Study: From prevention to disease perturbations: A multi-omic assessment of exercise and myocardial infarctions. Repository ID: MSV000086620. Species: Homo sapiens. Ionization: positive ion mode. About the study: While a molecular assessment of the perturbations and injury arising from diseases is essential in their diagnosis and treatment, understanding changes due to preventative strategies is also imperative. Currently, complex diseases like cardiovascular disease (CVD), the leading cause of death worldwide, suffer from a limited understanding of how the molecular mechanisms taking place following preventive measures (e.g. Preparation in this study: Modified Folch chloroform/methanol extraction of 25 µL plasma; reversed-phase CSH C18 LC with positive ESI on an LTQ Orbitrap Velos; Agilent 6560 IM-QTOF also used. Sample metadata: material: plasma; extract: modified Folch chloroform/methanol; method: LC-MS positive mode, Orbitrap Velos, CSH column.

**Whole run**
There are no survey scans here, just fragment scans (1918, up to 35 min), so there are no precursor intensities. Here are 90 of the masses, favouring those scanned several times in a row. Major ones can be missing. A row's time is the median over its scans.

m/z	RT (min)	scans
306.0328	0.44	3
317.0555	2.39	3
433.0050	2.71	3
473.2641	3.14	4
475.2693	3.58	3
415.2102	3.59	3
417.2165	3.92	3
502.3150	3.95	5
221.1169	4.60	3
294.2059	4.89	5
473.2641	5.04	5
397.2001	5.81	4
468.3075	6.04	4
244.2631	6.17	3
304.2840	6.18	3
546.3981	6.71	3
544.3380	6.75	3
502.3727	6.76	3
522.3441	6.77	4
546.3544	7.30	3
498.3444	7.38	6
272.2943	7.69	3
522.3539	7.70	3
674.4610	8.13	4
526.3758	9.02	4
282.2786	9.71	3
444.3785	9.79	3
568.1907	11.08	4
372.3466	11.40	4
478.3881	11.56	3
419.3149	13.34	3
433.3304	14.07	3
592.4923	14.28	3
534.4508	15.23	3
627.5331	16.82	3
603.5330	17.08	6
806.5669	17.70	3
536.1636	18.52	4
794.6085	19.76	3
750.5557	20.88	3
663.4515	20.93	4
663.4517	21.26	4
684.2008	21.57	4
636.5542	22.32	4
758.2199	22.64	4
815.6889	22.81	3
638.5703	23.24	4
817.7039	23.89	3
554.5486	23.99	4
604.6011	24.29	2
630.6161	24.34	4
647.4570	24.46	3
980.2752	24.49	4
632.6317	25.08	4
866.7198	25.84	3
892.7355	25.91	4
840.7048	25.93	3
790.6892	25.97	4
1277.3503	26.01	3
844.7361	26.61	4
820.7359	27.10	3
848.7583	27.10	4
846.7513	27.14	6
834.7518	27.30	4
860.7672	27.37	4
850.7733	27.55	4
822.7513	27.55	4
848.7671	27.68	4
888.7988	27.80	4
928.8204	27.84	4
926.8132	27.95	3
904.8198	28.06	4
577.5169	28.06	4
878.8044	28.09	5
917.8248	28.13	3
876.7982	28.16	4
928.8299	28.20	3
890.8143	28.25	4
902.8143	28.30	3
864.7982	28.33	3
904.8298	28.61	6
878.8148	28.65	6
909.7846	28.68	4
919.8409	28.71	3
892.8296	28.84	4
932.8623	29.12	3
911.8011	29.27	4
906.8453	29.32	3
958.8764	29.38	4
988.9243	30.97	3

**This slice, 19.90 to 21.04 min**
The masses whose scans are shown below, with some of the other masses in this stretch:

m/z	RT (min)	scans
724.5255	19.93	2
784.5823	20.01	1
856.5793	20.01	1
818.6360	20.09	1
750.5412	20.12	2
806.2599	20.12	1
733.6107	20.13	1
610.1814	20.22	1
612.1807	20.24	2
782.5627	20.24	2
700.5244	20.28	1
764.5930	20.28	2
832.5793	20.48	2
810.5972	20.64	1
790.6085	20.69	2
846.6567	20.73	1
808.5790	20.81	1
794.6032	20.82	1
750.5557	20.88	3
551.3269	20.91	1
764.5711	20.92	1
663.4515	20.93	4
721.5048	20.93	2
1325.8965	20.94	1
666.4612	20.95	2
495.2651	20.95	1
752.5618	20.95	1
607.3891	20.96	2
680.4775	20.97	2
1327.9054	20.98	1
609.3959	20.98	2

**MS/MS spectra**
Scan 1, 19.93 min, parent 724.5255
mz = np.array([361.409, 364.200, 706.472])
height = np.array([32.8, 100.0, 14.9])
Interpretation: A weak lead: PA O-38:6, C41H71O7P, [M+NH4]+.

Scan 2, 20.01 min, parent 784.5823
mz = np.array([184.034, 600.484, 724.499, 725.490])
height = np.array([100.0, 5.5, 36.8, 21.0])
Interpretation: Ion formula probably C44H83NO8P+. This scan alone may not settle the call.

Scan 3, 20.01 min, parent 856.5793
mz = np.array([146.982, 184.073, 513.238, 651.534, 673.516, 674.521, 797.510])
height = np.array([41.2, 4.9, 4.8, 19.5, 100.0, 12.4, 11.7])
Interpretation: A weak lead: PC 40:6, C48H84NO8P, [M+Na]+.
Peak formulas, by exact mass:
797.510: C45H75NaO8P+ loss of C3H9N
513.238: C27H39NaO6P+
146.982: C2H5NaO4P+

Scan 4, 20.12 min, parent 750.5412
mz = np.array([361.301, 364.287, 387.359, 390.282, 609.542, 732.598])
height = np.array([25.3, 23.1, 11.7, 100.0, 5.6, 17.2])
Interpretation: Ion formula probably C43H77NO7P+. This scan alone may not settle the call.

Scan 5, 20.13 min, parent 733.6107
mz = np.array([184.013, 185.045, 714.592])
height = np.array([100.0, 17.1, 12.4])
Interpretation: Tentative formulas, best first: C42H86O7P+ 0.42. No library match.

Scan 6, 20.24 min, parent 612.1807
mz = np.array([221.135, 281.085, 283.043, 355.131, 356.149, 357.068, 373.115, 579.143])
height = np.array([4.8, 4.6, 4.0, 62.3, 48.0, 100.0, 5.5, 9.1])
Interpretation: Tentative formulas, best first: C29H30N3O12+ 0.08. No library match.

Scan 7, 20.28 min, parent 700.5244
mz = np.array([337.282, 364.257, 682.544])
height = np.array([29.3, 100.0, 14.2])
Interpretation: Ion formula probably C39H75NO7P+. This scan alone may not settle the call.

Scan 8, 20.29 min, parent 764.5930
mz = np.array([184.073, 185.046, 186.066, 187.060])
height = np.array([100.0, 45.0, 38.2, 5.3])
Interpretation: A weak lead: PE O-40:4, C45H84NO7P, [M+H-H2O]+.
Peak formulas, by exact mass:
185.046: C11H7NO2+•
184.073: C5H15NO4P+

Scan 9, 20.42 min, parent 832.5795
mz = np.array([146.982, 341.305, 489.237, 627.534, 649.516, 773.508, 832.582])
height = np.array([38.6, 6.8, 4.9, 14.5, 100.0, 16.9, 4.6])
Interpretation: A weak lead: PC 38:4, C46H84NO8P, [M+Na]+.
Peak formulas, by exact mass:
832.582: C46H84NNaO8P+ precursor
773.508: C43H75NaO8P+ loss of C3H9N
489.237: C25H39NaO6P+
341.305: C21H41O3+
146.982: C2H5NaO4P+

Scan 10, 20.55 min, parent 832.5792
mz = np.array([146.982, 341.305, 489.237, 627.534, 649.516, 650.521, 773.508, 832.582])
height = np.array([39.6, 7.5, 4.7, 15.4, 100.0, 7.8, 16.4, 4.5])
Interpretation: A weak lead: PC 38:4, C46H84NO8P, [M+Na]+.
Peak formulas, by exact mass:
832.582: C46H84NNaO8P+ precursor
773.508: C43H75NaO8P+ loss of C3H9N
489.237: C25H39NaO6P+
341.305: C21H41O3+
146.982: C2H5NaO4P+

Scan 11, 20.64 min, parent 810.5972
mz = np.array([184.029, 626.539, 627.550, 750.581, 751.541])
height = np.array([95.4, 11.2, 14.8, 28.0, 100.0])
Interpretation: Ion formula probably C46H85NO8P+.

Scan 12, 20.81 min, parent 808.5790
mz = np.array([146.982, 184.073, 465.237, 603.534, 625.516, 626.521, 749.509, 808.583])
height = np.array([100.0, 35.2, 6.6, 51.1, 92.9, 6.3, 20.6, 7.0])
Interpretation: Ion formula probably C44H84NNaO8P+. Likely class: Glycerophospholipids.
Peak formulas, by exact mass:
808.583: C44H84NNaO8P+ precursor
749.509: C41H75NaO8P+ loss of C3H9N
465.237: C23H39NaO6P+
146.982: C2H5NaO4P+

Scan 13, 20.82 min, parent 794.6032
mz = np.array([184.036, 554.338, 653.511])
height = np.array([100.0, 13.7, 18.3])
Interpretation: A weak lead: PC O-38:5, C46H84NO7P, [M+H]+.
Peak formulas, by exact mass:
653.511: C38H72NO5P+•
554.338: C30H51O7P+•
184.036: C4H11NO5P+

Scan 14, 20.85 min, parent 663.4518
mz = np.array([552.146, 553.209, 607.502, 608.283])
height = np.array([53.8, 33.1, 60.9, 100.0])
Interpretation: Composition C42H64O4P+; not identified further. This scan alone may not settle the call. Some main peaks are unassigned, so the spectrum may be mixed.

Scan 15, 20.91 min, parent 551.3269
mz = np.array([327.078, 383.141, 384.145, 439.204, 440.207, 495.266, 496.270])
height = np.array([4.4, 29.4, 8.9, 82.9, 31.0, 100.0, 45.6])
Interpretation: Likely formula C34H47O4P ([M+H]+, ion C34H48O4P+).
Possible structures for C34H47O4P [M+H]+ (probability):
bis(2,4-ditert-butylphenyl) phenyl phosphate, CC(C)(C)c1ccc(OP(=O)(Oc2ccccc2)Oc2ccc(C(C)(C)C)cc2C(C)(C)C)c(C(C)(C)C)c1 28%
CC(C)(C)c1ccc(OP(=O)(Oc2ccc(C(C)(C)C)cc2)Oc2ccc(C(C)(C)C)cc2C(C)(C)C)cc1 (in silico) 3%
other 69%
Peak formulas, by exact mass:
495.266: C30H40O4P+ loss of C4H8
439.204: C26H32O4P+
383.141: C22H24O4P+
327.078: C18H16O4P+

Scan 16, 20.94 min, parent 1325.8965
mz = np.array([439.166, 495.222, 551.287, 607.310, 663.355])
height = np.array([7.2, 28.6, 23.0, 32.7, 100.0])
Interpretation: Ion formula probably C84H127O8P2+. Another ion of the same compound would help confirm this. Some main peaks are unassigned, so the spectrum may be mixed.

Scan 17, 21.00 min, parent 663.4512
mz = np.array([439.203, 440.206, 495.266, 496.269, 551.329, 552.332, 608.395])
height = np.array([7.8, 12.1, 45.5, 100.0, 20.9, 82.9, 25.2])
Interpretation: Likely Tris(2,4-di-tert-butylphenyl)phosphate, CC(C)(C)c1ccc(OP(=O)(Oc2ccc(C(C)(C)C)cc2C(C)(C)C)Oc2ccc(C(C)(C)C)cc2C(C)(C)C)c(C(C)(C)C)c1 (C42H63O4P, [M+H]+).

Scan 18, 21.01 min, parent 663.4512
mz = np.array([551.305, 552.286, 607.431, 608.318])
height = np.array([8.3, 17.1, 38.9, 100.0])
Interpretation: Composition C42H64O4P+; not identified further. This scan alone may not settle the call. Some main peaks are unassigned, so the spectrum may be mixed.

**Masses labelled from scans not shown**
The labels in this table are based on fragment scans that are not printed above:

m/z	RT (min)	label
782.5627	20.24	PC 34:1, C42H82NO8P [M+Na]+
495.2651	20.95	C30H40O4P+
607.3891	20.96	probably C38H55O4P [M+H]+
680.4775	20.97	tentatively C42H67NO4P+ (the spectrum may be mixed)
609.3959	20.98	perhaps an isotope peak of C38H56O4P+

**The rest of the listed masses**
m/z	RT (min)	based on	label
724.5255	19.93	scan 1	tentatively PA O-38:6, C41H71O7P [M+NH4]+
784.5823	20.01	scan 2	tentatively C44H83NO8P+
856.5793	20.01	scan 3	tentatively PC 40:6, C48H84NO8P [M+Na]+
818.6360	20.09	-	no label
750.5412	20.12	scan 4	tentatively C43H77NO7P+
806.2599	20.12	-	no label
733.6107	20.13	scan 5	no label
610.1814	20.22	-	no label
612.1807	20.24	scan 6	no label
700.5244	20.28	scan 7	tentatively C39H75NO7P+
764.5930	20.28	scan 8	tentatively PE O-40:4, C45H84NO7P [M+H-H2O]+
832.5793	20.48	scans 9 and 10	tentatively PC 38:4, C46H84NO8P [M+Na]+
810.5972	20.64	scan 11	tentatively C46H85NO8P+
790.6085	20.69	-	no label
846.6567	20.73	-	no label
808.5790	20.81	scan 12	tentatively C44H84NNaO8P+
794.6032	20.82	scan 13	tentatively PC O-38:5, C46H84NO7P [M+H]+
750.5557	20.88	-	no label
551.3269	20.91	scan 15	probably C34H47O4P [M+H]+
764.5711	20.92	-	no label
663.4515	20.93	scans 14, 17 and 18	likely Tris(2,4-di-tert-butylphenyl)phosphate, C42H63O4P [M+H]+, usually a lab contaminant
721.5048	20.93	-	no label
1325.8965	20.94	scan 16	tentatively C84H127O8P2+ (the spectrum may be mixed)
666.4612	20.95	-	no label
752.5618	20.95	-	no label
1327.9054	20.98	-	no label